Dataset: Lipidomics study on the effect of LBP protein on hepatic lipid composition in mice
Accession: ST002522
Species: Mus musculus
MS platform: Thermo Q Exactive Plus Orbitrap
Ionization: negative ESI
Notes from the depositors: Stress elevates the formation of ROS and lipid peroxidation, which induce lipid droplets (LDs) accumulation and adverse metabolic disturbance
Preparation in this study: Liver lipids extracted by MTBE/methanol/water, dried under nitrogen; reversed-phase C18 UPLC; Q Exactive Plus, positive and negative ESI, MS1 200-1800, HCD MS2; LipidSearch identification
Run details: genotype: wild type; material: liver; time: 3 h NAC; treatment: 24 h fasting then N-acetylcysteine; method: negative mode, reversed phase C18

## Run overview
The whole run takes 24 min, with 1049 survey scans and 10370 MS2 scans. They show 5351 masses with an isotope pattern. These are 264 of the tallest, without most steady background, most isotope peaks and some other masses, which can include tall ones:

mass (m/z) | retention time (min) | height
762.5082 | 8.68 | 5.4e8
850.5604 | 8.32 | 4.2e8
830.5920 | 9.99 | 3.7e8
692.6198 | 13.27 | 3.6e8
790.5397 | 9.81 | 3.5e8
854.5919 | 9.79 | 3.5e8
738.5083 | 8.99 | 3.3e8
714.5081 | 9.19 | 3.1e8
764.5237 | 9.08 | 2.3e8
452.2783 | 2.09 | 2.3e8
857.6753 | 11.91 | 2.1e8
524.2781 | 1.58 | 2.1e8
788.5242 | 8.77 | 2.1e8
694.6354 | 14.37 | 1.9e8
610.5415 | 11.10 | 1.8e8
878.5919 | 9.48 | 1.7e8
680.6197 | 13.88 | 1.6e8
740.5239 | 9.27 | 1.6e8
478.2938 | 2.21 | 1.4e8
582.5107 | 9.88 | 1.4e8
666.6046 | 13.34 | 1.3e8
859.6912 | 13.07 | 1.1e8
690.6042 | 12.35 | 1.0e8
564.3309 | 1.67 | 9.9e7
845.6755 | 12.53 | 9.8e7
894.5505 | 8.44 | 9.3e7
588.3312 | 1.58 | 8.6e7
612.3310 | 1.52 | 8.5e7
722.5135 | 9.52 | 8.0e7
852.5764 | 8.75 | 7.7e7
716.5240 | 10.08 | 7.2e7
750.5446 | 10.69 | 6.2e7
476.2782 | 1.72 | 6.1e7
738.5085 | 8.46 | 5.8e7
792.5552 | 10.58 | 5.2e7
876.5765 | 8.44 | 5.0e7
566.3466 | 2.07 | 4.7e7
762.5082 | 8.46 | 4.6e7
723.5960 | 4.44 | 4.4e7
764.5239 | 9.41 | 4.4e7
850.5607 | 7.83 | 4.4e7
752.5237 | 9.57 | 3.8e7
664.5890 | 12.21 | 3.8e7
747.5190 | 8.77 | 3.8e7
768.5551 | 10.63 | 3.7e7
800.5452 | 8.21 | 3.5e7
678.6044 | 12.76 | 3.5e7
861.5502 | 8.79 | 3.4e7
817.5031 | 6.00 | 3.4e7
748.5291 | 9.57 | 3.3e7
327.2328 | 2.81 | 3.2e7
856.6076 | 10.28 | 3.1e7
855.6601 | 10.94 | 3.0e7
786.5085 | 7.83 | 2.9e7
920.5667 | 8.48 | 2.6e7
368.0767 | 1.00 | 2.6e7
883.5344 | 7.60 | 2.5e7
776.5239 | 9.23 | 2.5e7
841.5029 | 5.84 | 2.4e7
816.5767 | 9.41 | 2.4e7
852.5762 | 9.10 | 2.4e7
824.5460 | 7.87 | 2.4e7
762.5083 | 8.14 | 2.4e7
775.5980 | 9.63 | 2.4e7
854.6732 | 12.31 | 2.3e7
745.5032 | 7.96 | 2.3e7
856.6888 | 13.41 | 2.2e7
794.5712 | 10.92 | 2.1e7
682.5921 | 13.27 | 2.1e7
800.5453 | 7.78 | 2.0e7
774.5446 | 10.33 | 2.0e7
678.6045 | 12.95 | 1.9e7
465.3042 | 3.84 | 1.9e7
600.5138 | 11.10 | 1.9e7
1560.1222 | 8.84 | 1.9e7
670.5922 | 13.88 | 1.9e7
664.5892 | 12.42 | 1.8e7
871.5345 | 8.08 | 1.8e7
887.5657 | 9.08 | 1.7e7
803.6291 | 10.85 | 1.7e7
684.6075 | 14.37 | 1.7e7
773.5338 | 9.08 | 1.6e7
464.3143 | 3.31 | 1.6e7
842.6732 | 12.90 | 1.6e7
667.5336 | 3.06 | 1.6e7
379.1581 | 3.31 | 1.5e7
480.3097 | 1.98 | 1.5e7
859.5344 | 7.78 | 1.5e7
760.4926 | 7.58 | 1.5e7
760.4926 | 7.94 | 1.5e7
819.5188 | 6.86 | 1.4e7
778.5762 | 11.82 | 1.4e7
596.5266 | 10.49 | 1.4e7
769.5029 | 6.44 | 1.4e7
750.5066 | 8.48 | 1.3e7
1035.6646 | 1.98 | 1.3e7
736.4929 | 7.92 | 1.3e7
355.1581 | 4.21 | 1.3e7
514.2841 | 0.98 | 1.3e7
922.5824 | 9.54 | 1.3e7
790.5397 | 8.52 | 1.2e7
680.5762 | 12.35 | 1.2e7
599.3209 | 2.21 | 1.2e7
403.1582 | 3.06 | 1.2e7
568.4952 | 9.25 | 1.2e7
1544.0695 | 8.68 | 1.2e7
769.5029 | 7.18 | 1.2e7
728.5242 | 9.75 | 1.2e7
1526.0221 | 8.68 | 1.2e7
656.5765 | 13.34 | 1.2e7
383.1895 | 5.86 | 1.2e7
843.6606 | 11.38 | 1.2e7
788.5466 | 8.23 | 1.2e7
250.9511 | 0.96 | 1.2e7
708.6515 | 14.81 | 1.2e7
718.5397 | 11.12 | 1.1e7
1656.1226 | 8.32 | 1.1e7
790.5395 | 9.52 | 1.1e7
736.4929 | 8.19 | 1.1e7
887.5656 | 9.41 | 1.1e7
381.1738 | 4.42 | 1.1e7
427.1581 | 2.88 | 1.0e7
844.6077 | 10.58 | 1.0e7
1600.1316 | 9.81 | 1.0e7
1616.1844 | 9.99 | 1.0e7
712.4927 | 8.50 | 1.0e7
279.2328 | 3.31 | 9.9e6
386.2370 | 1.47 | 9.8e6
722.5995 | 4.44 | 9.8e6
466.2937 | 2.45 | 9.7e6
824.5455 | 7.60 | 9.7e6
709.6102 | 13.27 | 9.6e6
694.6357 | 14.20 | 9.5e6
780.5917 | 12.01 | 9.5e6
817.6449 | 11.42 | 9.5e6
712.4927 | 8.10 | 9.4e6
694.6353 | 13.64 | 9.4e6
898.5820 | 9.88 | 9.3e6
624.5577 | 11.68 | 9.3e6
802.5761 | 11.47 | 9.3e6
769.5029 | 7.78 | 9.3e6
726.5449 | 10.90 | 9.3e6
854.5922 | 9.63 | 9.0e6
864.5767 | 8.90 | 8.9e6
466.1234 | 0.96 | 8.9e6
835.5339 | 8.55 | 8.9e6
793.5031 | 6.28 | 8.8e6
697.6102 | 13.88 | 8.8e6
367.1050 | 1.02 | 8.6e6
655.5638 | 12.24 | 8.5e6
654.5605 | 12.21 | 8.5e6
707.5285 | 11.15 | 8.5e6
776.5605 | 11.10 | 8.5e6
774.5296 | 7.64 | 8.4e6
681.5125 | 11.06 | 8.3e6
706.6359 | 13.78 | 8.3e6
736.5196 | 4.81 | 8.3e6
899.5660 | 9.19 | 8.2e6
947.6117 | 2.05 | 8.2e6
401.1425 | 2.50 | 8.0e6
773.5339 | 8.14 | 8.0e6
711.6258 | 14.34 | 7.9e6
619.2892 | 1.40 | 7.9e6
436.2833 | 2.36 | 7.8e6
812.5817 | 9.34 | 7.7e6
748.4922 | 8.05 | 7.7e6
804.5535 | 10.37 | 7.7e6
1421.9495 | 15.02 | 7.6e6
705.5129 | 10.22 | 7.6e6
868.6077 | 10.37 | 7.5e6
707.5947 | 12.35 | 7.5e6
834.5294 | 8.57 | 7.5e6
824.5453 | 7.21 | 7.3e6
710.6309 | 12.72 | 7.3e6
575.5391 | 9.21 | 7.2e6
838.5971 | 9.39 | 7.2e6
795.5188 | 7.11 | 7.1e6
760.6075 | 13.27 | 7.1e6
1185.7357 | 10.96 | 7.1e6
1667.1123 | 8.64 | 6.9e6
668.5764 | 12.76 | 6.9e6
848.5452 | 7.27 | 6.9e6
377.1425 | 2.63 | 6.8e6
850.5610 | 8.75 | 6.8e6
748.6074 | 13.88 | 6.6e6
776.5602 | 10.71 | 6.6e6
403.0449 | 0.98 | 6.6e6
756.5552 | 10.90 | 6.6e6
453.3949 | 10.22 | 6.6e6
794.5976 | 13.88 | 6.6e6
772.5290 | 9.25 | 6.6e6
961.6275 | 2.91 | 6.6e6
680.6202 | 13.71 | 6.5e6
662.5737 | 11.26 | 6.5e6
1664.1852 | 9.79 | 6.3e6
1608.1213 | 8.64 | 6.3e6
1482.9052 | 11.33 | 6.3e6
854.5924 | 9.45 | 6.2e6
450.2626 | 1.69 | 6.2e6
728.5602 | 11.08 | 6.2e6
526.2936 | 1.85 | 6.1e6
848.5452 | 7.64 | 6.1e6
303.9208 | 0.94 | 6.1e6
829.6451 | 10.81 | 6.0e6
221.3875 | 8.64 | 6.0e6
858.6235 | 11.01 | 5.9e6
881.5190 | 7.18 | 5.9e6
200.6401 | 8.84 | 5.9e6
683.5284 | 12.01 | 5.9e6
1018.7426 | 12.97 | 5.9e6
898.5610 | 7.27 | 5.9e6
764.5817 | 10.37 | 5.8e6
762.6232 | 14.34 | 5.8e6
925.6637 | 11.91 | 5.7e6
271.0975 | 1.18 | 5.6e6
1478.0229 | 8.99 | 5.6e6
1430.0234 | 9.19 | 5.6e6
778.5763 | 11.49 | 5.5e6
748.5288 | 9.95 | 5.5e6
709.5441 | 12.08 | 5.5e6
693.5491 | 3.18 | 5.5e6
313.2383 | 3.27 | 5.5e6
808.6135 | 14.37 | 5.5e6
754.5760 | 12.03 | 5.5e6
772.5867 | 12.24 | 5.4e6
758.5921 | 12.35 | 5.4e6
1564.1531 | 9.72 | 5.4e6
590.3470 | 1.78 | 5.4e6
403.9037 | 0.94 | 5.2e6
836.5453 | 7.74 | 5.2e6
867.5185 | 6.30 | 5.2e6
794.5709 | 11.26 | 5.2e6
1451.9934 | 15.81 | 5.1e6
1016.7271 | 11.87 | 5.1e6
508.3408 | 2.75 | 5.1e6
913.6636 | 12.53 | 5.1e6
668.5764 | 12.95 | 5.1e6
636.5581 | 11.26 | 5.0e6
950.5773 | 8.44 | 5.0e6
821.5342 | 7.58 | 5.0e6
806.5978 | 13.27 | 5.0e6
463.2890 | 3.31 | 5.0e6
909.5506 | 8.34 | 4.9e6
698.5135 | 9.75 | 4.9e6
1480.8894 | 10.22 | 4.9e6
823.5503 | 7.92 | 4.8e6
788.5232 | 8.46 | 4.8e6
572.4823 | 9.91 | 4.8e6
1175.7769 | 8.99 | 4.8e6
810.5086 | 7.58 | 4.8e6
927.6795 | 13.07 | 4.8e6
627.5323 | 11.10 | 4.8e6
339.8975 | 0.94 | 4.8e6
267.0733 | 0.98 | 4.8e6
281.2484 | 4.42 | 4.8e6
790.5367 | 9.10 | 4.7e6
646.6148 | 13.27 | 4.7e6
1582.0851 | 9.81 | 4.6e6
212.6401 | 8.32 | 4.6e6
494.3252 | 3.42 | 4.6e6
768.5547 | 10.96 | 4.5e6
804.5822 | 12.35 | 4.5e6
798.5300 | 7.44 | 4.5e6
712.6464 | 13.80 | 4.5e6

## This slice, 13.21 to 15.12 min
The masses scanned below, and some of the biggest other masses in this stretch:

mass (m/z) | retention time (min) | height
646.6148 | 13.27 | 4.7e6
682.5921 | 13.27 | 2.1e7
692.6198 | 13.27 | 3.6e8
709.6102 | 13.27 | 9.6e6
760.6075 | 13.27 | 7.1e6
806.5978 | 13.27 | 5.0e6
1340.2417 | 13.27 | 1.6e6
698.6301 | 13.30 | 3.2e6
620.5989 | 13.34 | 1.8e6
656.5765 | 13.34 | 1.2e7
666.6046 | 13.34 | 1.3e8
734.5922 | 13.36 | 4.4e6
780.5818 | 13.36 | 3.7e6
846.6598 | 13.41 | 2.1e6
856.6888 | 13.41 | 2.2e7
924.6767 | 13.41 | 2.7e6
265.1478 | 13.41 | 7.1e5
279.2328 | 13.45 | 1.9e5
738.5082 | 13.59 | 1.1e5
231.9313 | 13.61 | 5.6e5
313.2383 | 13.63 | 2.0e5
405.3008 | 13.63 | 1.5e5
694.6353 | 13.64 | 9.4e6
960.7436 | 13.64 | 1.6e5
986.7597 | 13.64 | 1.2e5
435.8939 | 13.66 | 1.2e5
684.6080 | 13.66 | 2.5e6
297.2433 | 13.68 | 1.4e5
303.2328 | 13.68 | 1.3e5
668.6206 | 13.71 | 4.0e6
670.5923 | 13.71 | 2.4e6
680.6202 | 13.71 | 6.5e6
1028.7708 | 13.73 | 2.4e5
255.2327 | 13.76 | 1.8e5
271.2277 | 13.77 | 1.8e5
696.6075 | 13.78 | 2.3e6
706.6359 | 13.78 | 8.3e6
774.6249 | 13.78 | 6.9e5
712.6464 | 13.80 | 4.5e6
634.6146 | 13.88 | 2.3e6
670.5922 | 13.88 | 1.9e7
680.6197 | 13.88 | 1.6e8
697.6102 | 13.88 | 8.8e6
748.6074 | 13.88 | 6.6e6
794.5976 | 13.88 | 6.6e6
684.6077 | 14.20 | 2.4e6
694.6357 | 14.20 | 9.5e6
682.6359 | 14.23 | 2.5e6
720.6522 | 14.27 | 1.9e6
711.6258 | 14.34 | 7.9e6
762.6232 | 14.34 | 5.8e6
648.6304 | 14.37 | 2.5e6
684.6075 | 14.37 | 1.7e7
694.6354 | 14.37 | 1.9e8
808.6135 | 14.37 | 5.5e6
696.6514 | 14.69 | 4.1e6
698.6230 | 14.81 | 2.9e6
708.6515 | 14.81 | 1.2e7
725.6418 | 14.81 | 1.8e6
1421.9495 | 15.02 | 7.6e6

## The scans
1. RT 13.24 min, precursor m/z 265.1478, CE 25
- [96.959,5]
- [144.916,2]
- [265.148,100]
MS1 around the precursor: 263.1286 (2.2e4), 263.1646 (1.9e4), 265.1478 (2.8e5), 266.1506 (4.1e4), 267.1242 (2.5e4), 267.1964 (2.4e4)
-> Best ion formula, uncertain: C12H25O4S-. A better scan would help confirm this.

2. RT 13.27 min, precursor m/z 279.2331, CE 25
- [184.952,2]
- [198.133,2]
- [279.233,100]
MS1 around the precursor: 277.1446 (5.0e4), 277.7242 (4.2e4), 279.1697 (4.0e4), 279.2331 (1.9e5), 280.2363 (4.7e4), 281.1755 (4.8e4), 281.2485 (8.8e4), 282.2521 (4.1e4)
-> The ion is C18H31O2-. Possibly formed in the source.

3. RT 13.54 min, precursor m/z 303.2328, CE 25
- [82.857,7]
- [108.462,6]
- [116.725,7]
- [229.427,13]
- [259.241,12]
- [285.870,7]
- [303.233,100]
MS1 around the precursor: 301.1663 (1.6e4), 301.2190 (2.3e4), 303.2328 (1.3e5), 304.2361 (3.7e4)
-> Best ion formula, uncertain: C20H31O2-. A better scan would help confirm this.

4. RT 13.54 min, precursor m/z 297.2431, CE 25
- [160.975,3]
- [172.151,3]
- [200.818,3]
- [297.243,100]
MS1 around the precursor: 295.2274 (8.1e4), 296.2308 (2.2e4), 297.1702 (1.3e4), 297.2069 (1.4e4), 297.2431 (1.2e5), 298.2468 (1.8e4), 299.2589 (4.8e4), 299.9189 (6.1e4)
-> The ion is C18H33O3-. A better scan would help confirm this.

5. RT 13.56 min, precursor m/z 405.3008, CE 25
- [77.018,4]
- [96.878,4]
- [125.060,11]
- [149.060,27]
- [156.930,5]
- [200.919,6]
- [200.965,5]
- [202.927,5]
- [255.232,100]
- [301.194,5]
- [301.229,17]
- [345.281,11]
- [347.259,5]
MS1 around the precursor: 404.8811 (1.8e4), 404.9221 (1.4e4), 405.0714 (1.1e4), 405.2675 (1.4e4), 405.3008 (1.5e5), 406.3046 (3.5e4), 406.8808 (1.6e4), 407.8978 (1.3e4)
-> Candidate ion formulas, none certain: C25H41O4- 0.46.

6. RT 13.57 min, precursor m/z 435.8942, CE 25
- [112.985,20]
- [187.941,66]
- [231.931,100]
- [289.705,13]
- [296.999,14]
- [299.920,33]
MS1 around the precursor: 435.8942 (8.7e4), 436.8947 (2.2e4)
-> Likely inorganic or metal-containing ion. Confidence 0.80.

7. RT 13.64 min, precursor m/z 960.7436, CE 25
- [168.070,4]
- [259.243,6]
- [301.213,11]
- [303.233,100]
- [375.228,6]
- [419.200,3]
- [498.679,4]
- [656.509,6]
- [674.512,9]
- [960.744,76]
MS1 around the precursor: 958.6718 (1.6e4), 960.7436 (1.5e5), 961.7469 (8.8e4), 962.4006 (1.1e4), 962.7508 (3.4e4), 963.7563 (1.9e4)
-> Tentatively CCCCCC=CCC=CCC=CCC=CCCCC(=O)OC(COC=CCCCCCCCCCCCCCCCCCC)COP(=O)(O)OCCNC(=O)CCCCCCCCCCC or a related isomer (C57H104NO8P, [M-H]-). Confidence 0.53.
Annotated peaks:
- 259.243 C19H31-
- 303.233 C20H31O2-
- 674.512 C37H73NO7P-
- 960.744 C57H103NO8P- precursor

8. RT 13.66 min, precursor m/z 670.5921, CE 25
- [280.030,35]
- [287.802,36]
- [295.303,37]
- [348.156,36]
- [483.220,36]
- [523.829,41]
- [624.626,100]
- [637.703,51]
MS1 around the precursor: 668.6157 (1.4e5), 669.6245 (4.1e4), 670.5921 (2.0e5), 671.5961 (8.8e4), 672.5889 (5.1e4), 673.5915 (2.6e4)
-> Best ion formula, uncertain: C41H81ClNO3-. Another ion of the same compound would help confirm this. Much of the strong signal is not assigned to this ion.

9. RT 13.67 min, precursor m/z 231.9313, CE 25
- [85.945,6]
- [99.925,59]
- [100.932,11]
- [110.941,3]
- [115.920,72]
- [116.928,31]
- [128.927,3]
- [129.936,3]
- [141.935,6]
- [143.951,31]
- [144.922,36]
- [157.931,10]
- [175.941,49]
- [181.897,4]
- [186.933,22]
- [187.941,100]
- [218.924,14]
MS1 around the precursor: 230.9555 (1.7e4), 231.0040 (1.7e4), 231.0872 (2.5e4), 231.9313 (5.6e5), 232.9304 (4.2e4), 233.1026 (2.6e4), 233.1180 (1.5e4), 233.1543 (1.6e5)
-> Likely inorganic or metal-containing ion. Confidence 0.80.

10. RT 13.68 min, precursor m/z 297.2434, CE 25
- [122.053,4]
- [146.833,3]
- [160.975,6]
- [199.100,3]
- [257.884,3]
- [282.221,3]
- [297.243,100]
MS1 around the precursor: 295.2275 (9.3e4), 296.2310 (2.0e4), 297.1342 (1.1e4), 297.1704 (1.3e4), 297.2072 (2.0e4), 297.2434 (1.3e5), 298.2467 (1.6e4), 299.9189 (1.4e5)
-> Best ion formula, uncertain: C18H33O3-. A better scan would help confirm this.

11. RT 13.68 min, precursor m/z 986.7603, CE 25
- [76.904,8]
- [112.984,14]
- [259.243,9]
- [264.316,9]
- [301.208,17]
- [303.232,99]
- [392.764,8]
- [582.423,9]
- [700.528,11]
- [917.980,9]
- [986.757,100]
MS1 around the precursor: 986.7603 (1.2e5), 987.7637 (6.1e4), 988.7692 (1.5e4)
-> Ion C59H105NO8P-, likely [M-H]- of C59H106NO8P; structure open. A better scan would help confirm this. Confidence 0.75.
Possible structures for C59H106NO8P [M-H]- (probability):
- CCC=CCC=CCC=CCC=CCCCCCCC(=O)OC(COC=CCCCCCCCCC=CCCCCCC)COP(=O)(O)OCCNC(=O)CCCCCCCCCCCCCCC: 15%
- CCC=CCC=CCC=CCC=CCCCCCCC(=O)OC(COC=CCCCCCCCCCCCCCC)COP(=O)(O)OCCNC(=O)CCCCCCCC=CCCCCCCCC: 8%
- something else: 77%
Annotated peaks:
- 259.243 C19H31-
- 303.232 C20H31O2-
- 700.528 C39H75NO7P-
- 986.757 C59H105NO8P- precursor

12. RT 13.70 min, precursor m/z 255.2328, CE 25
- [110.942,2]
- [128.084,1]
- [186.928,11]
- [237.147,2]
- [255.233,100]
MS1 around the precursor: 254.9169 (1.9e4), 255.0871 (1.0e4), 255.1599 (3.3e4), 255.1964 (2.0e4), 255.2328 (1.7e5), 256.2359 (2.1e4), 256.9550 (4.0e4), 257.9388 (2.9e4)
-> Likely inorganic or metal-containing ion. A better scan would help confirm this. Confidence 0.78.

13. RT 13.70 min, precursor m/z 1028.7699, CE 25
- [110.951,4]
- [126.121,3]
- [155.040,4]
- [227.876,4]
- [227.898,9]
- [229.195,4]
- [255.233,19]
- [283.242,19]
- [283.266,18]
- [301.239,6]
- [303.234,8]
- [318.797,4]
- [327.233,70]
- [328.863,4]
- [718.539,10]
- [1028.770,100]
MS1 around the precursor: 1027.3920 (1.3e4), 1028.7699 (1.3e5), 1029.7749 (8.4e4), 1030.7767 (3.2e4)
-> Ion C61H107NO9P-, likely [M-H]- of C61H108NO9P; structure open. Confidence 0.82.
Possible structures for C61H108NO9P [M-H]- (probability):
- CCC=CCC=CCC=CCC=CCC=CCC=CCCC(=O)OC(COC(=O)CCCCCCCCCCCCCCCCC)COP(=O)(O)OCCNC(=O)CCCCCCCCCCCCCCC: 17%
- CCC=CCC=CCC=CCC=CCC=CCC=CCCC(=O)OCC(COP(=O)(O)OCCNC(=O)CCCCCCCCCCCCCCC)OC(=O)CCCCCCCCCCCCCCCCC: 14%
- CCC=CCC=CCC=CCC=CCC=CCC=CCCC(=O)OC(COC(=O)CCCCCCCCCCCCCCC)COP(=O)(O)OCCNC(=O)CCCCCCCCCCCCCCCCC: 5%
- CCC=CCC=CCC=CCC=CCC=CCC=CCCC(=O)OCC(COP(=O)(O)OCCNC(=O)CCCCCCC)OC(=O)CCCCCCCCCCCCCCCCCCCCCCCCC: 4%
- something else: 60%
Annotated peaks:
- 255.233 C16H31O2-
- 301.239 C17H33O4-
- 327.233 C22H31O2-
- 1028.770 C61H107NO9P- precursor

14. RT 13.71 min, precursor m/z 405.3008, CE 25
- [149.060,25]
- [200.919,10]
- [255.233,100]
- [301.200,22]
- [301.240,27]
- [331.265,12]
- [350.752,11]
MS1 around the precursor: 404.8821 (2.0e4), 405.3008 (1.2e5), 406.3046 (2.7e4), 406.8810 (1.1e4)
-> Candidate ion formulas, none certain: C25H41O4- 0.68. The first would be C25H42O4 as [M-H]-. If C25H41O4-: fragments: 331.265 C22H35O2-, 255.233 C16H31O2-, 149.060 C9H9O2-.

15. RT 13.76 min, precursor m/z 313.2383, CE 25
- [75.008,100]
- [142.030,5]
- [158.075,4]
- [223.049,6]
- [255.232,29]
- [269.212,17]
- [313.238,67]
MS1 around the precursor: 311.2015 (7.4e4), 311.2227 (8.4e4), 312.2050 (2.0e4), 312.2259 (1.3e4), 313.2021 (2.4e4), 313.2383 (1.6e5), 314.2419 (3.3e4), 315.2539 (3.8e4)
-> Ion C18H33O4-, likely [M-H]- of C18H34O4; structure open.

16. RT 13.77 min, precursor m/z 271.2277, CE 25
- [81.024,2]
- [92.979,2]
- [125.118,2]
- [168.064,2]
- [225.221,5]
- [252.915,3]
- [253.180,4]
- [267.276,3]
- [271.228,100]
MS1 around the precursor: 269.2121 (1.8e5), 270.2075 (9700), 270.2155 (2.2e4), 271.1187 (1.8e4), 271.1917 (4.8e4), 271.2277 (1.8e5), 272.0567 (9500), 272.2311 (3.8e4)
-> The ion is C16H31O3-. A better scan would help confirm this.

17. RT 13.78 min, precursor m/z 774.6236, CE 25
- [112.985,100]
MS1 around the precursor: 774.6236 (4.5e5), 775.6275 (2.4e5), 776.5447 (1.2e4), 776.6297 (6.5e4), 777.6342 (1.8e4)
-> Best ion formula, uncertain: C45H85NNaO7-. Another ion of the same compound would help confirm this. Confidence 0.70.
Annotated peaks:
- 112.985 C2H2NaO4-

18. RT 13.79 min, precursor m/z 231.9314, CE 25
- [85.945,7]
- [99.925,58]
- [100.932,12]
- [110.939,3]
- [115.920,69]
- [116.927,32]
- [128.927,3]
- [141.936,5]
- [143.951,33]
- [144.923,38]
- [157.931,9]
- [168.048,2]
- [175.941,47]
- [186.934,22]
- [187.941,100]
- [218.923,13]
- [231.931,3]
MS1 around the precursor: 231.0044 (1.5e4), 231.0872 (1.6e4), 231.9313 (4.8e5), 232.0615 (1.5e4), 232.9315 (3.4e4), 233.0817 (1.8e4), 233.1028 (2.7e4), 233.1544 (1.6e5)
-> Likely inorganic or metal-containing ion. Confidence 0.80.

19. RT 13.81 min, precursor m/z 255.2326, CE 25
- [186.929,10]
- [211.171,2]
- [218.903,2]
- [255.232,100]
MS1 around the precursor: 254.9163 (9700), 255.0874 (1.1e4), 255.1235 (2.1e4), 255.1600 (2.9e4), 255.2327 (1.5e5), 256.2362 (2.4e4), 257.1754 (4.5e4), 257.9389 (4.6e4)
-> Likely inorganic or metal-containing ion. A better scan would help confirm this. Confidence 0.78.

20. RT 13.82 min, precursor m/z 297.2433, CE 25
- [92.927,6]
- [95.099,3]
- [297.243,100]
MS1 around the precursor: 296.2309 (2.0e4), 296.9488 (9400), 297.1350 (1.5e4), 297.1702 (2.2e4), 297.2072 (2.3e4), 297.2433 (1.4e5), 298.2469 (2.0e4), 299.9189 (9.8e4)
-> Best ion formula, uncertain: C18H33O3-. A better scan would help confirm this.

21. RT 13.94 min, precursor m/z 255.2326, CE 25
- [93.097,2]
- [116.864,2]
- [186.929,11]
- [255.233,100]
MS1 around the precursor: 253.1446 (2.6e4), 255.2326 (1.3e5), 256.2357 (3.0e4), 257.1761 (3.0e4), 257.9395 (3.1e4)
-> Likely inorganic or metal-containing ion. A better scan would help confirm this. Confidence 0.78.

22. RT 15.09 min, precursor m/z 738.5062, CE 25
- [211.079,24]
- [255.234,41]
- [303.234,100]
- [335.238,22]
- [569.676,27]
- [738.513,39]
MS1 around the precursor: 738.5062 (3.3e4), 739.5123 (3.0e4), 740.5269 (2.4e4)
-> Ion C41H73NO8P-, likely [M-H]- of C41H74NO8P; structure open. Confidence 0.80. Class: Glycerophospholipids. A better scan would help confirm this.
Annotated peaks:
- 255.234 C16H31O2-
- 335.238 C24H31O-
- 738.513 C41H73NO8P- precursor

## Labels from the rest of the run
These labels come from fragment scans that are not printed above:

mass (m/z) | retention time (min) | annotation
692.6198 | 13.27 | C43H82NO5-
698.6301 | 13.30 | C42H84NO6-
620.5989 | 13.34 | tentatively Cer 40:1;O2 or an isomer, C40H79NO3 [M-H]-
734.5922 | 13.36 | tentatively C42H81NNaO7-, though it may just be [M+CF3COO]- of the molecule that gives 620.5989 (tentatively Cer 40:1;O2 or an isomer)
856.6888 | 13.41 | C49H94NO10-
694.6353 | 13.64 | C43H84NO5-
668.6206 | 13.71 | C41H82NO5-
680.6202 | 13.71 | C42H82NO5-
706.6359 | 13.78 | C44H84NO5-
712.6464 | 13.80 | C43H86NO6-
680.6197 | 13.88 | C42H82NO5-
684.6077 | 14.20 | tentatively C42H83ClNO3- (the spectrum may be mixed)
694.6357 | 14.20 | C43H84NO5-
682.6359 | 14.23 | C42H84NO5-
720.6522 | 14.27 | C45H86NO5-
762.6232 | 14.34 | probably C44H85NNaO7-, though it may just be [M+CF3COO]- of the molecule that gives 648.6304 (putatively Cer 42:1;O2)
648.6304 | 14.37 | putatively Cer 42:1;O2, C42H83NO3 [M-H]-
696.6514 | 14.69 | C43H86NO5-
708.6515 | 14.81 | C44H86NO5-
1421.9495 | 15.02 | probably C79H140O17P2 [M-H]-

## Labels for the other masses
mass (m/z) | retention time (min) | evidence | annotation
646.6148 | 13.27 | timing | probably [M-H]- of the molecule that gives 692.6198 (C42H81NO3)
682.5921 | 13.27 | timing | probably [M+Cl]- of the molecule that gives 692.6198 (C42H81NO3)
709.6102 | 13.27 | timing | probably [M+NO3]- of the molecule that gives 692.6198 (C42H81NO3)
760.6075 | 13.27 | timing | probably [M+HCOO+HCOONa]- of the molecule that gives 692.6198 (C42H81NO3)
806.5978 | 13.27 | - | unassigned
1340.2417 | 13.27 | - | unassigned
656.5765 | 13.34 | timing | probably [M+Cl]- of the molecule that gives 620.5989 (tentatively Cer 40:1;O2 or an isomer)
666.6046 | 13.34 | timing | probably [M+HCOO]- of the molecule that gives 620.5989 (tentatively Cer 40:1;O2 or an isomer)
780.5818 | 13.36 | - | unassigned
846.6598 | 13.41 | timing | probably [M+Cl]- of the molecule that gives 856.6888 (C48H93NO8)
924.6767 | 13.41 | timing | probably [M+HCOO+HCOONa]- of the molecule that gives 856.6888 (C48H93NO8)
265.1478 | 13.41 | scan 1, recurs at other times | tentatively C12H25O4S- (perhaps background, or a peak's tail)
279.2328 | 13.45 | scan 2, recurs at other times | probably C18H31O2- (perhaps background, or a peak's tail)
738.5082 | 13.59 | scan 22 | probably C41H74NO8P [M-H]-
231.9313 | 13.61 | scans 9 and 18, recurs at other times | probably an inorganic or metal-containing ion (perhaps background, or a peak's tail)
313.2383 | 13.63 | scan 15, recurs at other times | probably C18H34O4 [M-H]- (perhaps background, or a peak's tail)
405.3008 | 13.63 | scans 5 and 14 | unassigned
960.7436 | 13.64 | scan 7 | tentatively CCCCCC=CCC=CCC=CCC=CCCCC(=O)OC(COC=CCCCCCCCCCCCCCCCCCC)COP(=O)(O)OCCNC(=O)CCCCCCCCCCC or an isomer, C57H104NO8P [M-H]-
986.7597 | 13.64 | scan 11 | probably C59H106NO8P [M-H]-
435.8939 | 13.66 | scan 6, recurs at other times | probably an inorganic or metal-containing ion (perhaps background, or a peak's tail)
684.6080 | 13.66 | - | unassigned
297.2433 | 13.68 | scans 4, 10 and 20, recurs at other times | probably C18H33O3- (perhaps background, or a peak's tail)
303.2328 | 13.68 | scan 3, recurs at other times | tentatively C20H31O2- (perhaps background, or a peak's tail)
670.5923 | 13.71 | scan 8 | tentatively C41H81ClNO3- (the spectrum may be mixed)
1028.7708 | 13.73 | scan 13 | probably C61H108NO9P [M-H]-
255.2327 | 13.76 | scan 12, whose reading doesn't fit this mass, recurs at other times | unassigned (perhaps background, or a peak's tail)
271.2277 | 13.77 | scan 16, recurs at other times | probably C16H31O3- (perhaps background, or a peak's tail)
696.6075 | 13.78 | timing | probably [M+Cl]- of the molecule that gives 706.6359 (C43H83NO3)
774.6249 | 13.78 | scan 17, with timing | probably [M+HCOO+HCOONa]- of the molecule that gives 706.6359 (C43H83NO3)
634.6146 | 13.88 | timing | probably [M-H]- of the molecule that gives 680.6197 (C41H81NO3)
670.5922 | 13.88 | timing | probably [M+Cl]- of the molecule that gives 680.6197 (C41H81NO3)
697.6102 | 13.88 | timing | probably [M+NO3]- of the molecule that gives 680.6197 (C41H81NO3)
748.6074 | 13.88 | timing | probably [M+HCOO+HCOONa]- of the molecule that gives 680.6197 (C41H81NO3)
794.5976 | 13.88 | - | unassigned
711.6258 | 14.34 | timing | probably [M+NO3]- of the molecule that gives 648.6304 (putatively Cer 42:1;O2)
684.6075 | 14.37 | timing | probably [M+Cl]- of the molecule that gives 648.6304 (putatively Cer 42:1;O2)
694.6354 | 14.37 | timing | probably [M+HCOO]- of the molecule that gives 648.6304 (putatively Cer 42:1;O2)
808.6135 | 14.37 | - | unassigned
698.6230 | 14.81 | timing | probably [M+Cl]- of the molecule that gives 708.6515 (C43H85NO3)
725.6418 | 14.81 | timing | probably [M+NO3]- of the molecule that gives 708.6515 (C43H85NO3)

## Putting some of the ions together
- At 13.27 min, 5 masses probably come from one molecule, C42H81NO3: 692.6198 [M+HCOO]-, 646.6148 [M-H]-, 682.5921 [M+Cl]-, 709.6102 [M+NO3]- and 760.6075 [M+HCOO+HCOONa]-.
- At 13.34 min, 3 masses probably come from one molecule, tentatively Cer 40:1;O2 or an isomer (C40H79NO3): 620.5989 [M-H]-, 666.6046 [M+HCOO]- and 656.5765 [M+Cl]-.
- At 13.41 min, 3 masses probably come from one molecule, C48H93NO8: 856.6888 [M+HCOO]-, 846.6598 [M+Cl]- and 924.6767 [M+HCOO+HCOONa]-.
- At 13.78 min, 3 masses probably come from one molecule, C43H83NO3: 706.6359 [M+HCOO]-, 696.6075 [M+Cl]- and 774.6249 [M+HCOO+HCOONa]-.
- At 13.88 min, 5 masses probably come from one molecule, C41H81NO3: 680.6197 [M+HCOO]-, 634.6146 [M-H]-, 670.5922 [M+Cl]-, 697.6102 [M+NO3]- and 748.6074 [M+HCOO+HCOONa]-.
- At 14.37 min, 4 masses probably come from one molecule, putatively Cer 42:1;O2 (C42H83NO3): 648.6304 [M-H]-, 694.6354 [M+HCOO]-, 684.6075 [M+Cl]- and 711.6258 [M+NO3]-.
- At 14.81 min, 3 masses probably come from one molecule, C43H85NO3: 708.6515 [M+HCOO]-, 698.6230 [M+Cl]- and 725.6418 [M+NO3]-.